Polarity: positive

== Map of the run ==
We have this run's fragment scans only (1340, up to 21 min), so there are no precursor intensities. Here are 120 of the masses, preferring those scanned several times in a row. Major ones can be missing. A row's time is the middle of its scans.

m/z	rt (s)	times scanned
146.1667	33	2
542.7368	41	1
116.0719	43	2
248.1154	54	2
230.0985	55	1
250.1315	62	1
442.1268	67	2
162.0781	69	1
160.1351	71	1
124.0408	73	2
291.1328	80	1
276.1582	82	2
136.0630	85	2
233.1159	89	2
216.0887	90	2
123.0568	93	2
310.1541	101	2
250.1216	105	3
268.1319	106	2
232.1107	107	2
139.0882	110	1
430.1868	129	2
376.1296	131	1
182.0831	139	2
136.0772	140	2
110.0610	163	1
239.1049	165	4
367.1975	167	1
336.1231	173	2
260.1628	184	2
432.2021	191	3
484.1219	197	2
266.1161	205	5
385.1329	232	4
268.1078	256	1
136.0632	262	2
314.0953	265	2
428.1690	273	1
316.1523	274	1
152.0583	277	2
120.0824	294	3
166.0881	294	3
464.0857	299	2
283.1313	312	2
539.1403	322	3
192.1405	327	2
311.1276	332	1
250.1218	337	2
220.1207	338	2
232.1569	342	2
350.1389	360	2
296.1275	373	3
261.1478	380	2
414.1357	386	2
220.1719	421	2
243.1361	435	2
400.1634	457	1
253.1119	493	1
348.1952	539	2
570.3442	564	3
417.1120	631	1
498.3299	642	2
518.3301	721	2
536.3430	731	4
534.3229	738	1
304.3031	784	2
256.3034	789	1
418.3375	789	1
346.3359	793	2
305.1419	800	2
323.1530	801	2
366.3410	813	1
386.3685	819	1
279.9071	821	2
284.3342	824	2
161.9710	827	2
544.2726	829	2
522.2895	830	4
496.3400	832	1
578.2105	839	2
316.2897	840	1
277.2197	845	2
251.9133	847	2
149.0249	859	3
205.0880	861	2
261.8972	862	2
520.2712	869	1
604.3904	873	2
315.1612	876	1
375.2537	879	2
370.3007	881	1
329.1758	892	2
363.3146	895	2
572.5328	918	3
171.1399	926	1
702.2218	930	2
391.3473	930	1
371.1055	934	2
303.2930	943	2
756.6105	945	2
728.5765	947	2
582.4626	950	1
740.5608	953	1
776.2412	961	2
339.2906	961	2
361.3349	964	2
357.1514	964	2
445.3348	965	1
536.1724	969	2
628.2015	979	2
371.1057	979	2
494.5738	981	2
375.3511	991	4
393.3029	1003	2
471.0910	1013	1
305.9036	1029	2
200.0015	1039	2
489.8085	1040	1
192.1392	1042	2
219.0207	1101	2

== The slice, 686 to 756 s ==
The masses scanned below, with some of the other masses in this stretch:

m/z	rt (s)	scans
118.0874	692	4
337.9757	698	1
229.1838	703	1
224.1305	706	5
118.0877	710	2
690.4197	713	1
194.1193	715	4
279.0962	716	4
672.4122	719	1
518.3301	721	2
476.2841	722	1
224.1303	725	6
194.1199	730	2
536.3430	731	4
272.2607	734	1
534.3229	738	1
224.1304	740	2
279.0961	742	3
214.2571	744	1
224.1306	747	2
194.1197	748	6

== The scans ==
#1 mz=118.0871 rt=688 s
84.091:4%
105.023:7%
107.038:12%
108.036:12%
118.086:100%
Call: Tentative composition C5H12NO2+.

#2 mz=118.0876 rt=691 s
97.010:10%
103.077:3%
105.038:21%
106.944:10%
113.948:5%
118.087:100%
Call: Tentative composition C5H12NO2+.

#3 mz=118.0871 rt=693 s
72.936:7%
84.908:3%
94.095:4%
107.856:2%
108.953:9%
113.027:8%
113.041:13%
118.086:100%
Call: Tentative composition C5H12NO2+.

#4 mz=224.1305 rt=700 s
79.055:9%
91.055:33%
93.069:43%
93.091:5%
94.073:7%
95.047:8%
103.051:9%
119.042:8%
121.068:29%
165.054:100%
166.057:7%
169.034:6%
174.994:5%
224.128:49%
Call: The ion is C12H18NO3+. A better scan would help confirm this.
Peaks: 79.055 C6H7+ | 91.055 C7H7+ | 93.069 C7H9+ | 165.054 C9H9O3+ (loss of C3H9N) | 224.128 precursor

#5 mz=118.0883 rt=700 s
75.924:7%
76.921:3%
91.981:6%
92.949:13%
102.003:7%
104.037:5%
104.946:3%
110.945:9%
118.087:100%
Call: Tentative composition C5H12NO2+. A better scan would help confirm this.

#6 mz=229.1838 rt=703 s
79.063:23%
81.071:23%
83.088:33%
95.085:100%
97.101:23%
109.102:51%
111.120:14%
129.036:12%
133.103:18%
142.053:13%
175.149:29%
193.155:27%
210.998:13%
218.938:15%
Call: Neutral losses: 3 H2O to 175.149. Low-mass fragments fit 81.071 C6H9+.

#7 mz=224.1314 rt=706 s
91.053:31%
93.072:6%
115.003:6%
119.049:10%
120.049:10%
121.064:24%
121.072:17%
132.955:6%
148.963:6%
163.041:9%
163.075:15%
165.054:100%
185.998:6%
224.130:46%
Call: Tentative composition C12H18NO3+.
Peaks: 91.053 C7H7+ | 93.072 C7H9+ | 119.049 C8H7O+ | 121.064 C8H9O+ | 163.075 C10H11O2+ (loss of C2H7NO) | 165.054 C9H9O3+ (loss of C3H9N) | 224.130 precursor

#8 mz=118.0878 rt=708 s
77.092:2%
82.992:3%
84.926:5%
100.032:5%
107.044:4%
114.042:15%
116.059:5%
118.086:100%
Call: Tentative composition C5H12NO2+.

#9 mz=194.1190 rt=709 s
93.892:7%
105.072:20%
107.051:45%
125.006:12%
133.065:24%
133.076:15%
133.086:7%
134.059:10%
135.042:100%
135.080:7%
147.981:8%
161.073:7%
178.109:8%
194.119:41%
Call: C11H16NO2+; most likely C11H15NO2 as [M+H]+. No structure assigned.
Peaks: 107.051 C7H7O+ (loss of C4H9NO) | 133.065 C9H9O+ (loss of C2H7NO) | 134.059 C8H8NO+ (loss of C3H8O) | 135.042 C8H7O2+ (loss of C3H9N) | 135.080 C9H11O+ (loss of C2H5NO) | 194.119 precursor

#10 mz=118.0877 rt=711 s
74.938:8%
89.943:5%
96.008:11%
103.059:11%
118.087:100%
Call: Tentative composition C5H12NO2+.

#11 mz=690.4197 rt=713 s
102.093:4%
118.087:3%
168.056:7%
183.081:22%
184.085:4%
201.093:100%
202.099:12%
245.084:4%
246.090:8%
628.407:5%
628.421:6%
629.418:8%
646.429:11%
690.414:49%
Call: Neutral losses: CO2 to 646.429. Tentative formulas, best first: C38H61NO8P+ 0.11.

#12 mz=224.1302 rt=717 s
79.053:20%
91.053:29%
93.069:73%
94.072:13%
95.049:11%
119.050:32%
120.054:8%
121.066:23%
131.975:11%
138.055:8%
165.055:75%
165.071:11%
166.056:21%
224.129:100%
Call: Tentative composition C12H18NO3+.
Peaks: 79.053 C6H7+ | 91.053 C7H7+ | 93.069 C7H9+ | 95.049 C6H7O+ | 119.050 C8H7O+ | 121.066 C8H9O+ | 138.055 C7H8NO2+ (loss of C5H10O) | 165.055 C9H9O3+ (loss of C3H9N) | 224.129 precursor

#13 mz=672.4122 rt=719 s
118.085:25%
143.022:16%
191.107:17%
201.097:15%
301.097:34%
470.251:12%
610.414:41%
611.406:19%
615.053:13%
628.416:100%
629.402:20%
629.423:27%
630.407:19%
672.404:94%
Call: Neutral losses: HNCO to 629.402, CO2 to 628.416. Low-mass fragments fit 118.085 C5H12NO2+.

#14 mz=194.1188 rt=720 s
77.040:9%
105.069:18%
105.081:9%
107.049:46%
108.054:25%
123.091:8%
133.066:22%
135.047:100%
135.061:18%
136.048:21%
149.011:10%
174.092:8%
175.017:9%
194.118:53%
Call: The ion is C11H16NO2+. Some main peaks are unassigned, so the spectrum may be mixed.

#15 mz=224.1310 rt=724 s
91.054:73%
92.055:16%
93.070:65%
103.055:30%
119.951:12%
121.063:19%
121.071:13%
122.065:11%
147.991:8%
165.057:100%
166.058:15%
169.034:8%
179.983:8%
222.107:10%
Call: The ion is C12H18NO3+. A better scan would help confirm this.

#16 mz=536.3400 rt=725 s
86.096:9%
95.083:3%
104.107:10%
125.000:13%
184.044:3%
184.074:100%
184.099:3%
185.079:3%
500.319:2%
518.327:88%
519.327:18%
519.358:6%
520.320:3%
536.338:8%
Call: C26H51NO8P+; most likely C26H50NO8P as [M+H]+. No structure assigned. Class: Glycerophospholipids.
Peaks: 86.096 C5H12N+ | 104.107 C5H14NO+ | 125.000 C2H6O4P+ | 518.327 C26H49NO7P+ (loss of H2O) | 536.338 precursor

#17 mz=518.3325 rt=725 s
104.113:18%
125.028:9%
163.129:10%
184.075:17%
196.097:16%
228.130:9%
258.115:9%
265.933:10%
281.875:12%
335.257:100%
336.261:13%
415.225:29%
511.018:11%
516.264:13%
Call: Tentative composition C26H49NO7P+. This ion alone may not settle the call.
Peaks: 196.097 C10H14NO3+ | 258.115 C15H16NO3+ | 335.257 C21H35O3+ | 415.225 C21H36O6P+

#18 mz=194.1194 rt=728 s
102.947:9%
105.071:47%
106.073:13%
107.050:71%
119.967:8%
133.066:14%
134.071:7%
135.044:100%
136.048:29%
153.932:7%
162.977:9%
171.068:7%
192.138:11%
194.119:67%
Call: The ion is C11H16NO2+.
Peaks: 105.071 C8H9+ (loss of C3H7NO2) | 107.050 C7H7O+ (loss of C4H9NO) | 133.066 C9H9O+ (loss of C2H7NO) | 135.044 C8H7O2+ (loss of C3H9N) | 194.119 precursor

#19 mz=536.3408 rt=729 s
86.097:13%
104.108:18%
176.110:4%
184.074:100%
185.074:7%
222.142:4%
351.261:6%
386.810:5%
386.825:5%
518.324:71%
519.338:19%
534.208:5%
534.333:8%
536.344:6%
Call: C26H51NO8P+; most likely C26H50NO8P as [M+H]+. No structure assigned. Class: Glycerophospholipids.
Peaks: 86.097 C5H12N+ | 104.108 C5H14NO+ | 518.324 C26H49NO7P+ (loss of H2O)

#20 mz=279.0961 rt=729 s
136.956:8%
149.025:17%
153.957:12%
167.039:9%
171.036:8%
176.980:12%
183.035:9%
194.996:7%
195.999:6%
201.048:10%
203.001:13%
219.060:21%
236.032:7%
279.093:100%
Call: Tentative composition C18H16OP+. A better scan would help confirm this.

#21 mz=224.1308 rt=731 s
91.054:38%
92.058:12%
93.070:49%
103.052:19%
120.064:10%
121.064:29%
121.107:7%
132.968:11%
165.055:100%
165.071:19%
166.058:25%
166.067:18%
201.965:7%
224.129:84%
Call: The ion is C12H18NO3+.
Peaks: 91.054 C7H7+ | 93.070 C7H9+ | 121.064 C8H9O+ | 165.055 C9H9O3+ (loss of C3H9N) | 224.129 precursor

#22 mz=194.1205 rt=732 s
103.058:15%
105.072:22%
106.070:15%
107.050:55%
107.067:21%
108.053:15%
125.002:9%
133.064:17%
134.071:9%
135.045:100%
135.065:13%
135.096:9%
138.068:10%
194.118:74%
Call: The ion is C11H16NO2+.
Peaks: 107.050 C7H7O+ (loss of C4H9NO) | 133.064 C9H9O+ (loss of C2H7NO) | 135.045 C8H7O2+ (loss of C3H9N) | 194.118 precursor

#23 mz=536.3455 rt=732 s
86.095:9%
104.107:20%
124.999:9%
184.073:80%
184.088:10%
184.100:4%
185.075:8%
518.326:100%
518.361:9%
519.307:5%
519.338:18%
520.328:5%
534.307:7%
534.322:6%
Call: C26H51NO8P+; most likely C26H50NO8P as [M+H]+. No structure assigned. Class: Glycerophospholipids.
Peaks: 86.095 C5H12N+ | 104.107 C5H14NO+ | 124.999 C2H6O4P+ | 184.073 C5H15NO4P+ | 518.326 C26H49NO7P+ (loss of H2O) | 519.307 C26H48O8P+ (loss of NH3)

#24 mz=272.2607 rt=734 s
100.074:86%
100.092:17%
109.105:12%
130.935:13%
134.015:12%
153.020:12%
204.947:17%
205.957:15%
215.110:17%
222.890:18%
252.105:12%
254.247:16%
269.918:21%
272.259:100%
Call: Tentative composition C16H34NO2+. Some main peaks are unassigned, so the spectrum may be mixed.

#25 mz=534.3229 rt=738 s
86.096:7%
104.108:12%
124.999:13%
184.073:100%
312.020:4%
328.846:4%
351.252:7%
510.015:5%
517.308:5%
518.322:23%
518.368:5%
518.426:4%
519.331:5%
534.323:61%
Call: C26H49NO8P+; most likely C26H48NO8P as [M+H]+. No structure assigned. Class: Glycerophospholipids.
Peaks: 86.096 C5H12N+ | 104.108 C5H14NO+ | 124.999 C2H6O4P+ | 184.073 C5H15NO4P+ | 351.252 C21H35O4+ | 534.323 precursor

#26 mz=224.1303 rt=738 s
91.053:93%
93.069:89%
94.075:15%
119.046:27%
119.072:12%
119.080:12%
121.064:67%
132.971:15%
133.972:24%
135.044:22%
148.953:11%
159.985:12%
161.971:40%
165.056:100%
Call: Neutral losses: C3H9N to 165.056. Tentative formulas, best first: C12H18NO3+ 0.66. The first would be C12H17NO3 as [M+H]+. Assuming C12H18NO3+: peaks explained: 165.056 C9H9O3+, 135.044 C8H7O2+, 121.064 C8H9O+, 119.072 C5H11O3+, 93.069 C7H9+, 91.053 C7H7+.

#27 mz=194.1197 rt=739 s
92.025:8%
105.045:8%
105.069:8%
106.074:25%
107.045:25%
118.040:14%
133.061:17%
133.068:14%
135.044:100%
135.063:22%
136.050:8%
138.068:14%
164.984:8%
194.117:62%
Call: Tentative composition C11H16NO2+.
Peaks: 105.069 C8H9+ (loss of C3H7NO2) | 135.044 C8H7O2+ (loss of C3H9N) | 194.117 precursor

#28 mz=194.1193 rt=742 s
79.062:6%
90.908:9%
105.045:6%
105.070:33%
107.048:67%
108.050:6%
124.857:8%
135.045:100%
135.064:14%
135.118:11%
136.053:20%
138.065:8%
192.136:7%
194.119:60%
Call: The ion is C11H16NO2+.
Peaks: 105.070 C8H9+ (loss of C3H7NO2) | 107.048 C7H7O+ (loss of C4H9NO) | 135.045 C8H7O2+ (loss of C3H9N) | 135.118 C10H15+ (loss of CHNO2) | 194.119 precursor

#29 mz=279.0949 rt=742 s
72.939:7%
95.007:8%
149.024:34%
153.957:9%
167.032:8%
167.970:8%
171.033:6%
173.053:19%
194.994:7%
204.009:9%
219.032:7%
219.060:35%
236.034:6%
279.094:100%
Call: Tentative composition C18H16OP+. A better scan would help confirm this.

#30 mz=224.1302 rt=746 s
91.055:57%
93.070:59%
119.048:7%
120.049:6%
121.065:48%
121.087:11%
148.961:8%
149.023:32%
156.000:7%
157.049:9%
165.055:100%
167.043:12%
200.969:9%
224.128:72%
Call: The ion is C12H18NO3+.
Peaks: 91.055 C7H7+ | 93.070 C7H9+ | 119.048 C8H7O+ | 121.065 C8H9O+ | 121.087 C5H13O3+ | 165.055 C9H9O3+ (loss of C3H9N) | 224.128 precursor

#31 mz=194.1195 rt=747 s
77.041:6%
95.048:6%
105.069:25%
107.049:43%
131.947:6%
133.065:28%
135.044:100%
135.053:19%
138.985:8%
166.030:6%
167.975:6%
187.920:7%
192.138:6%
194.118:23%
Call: The ion is C11H16NO2+.
Peaks: 95.048 C6H7O+ (loss of C5H9NO) | 105.069 C8H9+ (loss of C3H7NO2) | 107.049 C7H7O+ (loss of C4H9NO) | 133.065 C9H9O+ (loss of C2H7NO) | 135.044 C8H7O2+ (loss of C3H9N) | 194.118 precursor

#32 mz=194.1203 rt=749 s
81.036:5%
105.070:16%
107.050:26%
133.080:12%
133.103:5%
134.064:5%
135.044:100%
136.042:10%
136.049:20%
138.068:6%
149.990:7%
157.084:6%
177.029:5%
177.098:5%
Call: The ion is C11H16NO2+.
Peaks: 105.070 C8H9+ (loss of C3H7NO2) | 107.050 C7H7O+ (loss of C4H9NO) | 135.044 C8H7O2+ (loss of C3H9N)

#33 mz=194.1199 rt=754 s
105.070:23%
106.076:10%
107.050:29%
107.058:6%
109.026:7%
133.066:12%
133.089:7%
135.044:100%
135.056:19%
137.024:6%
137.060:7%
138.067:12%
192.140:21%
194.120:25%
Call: The ion is C11H16NO2+.
Peaks: 105.070 C8H9+ (loss of C3H7NO2) | 107.050 C7H7O+ (loss of C4H9NO) | 133.066 C9H9O+ (loss of C2H7NO) | 135.044 C8H7O2+ (loss of C3H9N) | 137.060 C8H9O2+ (loss of C3H7N)

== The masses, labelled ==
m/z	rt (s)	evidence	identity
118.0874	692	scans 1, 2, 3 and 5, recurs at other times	tentatively C5H12NO2+ (perhaps background, or a peak's tail)
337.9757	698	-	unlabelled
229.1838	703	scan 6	unlabelled
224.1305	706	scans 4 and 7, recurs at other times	probably C12H18NO3+ (perhaps background, or a peak's tail)
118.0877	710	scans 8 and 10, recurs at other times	tentatively C5H12NO2+ (perhaps background, or a peak's tail)
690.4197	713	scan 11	unlabelled
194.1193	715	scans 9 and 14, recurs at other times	probably C11H15NO2 [M+H]+ (perhaps background, or a peak's tail)
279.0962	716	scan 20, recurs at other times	tentatively C18H16OP+ (perhaps background, or a peak's tail)
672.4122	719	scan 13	unlabelled
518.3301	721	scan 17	tentatively C26H49NO7P+
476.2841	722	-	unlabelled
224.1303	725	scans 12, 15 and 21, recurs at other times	tentatively C12H18NO3+ (perhaps background, or a peak's tail)
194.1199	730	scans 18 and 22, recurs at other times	C11H16NO2+ (perhaps background, or a peak's tail)
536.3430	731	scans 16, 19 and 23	probably C26H50NO8P [M+H]+
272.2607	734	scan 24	tentatively C16H34NO2+ (the spectrum may be mixed)
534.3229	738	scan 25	probably C26H48NO8P [M+H]+
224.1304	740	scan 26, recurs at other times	unlabelled (perhaps background, or a peak's tail)
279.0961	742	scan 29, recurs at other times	tentatively C18H16OP+ (perhaps background, or a peak's tail)
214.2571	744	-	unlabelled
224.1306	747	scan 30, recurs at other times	C12H18NO3+ (perhaps background, or a peak's tail)
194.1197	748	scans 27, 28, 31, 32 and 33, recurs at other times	tentatively C11H16NO2+ (perhaps background, or a peak's tail)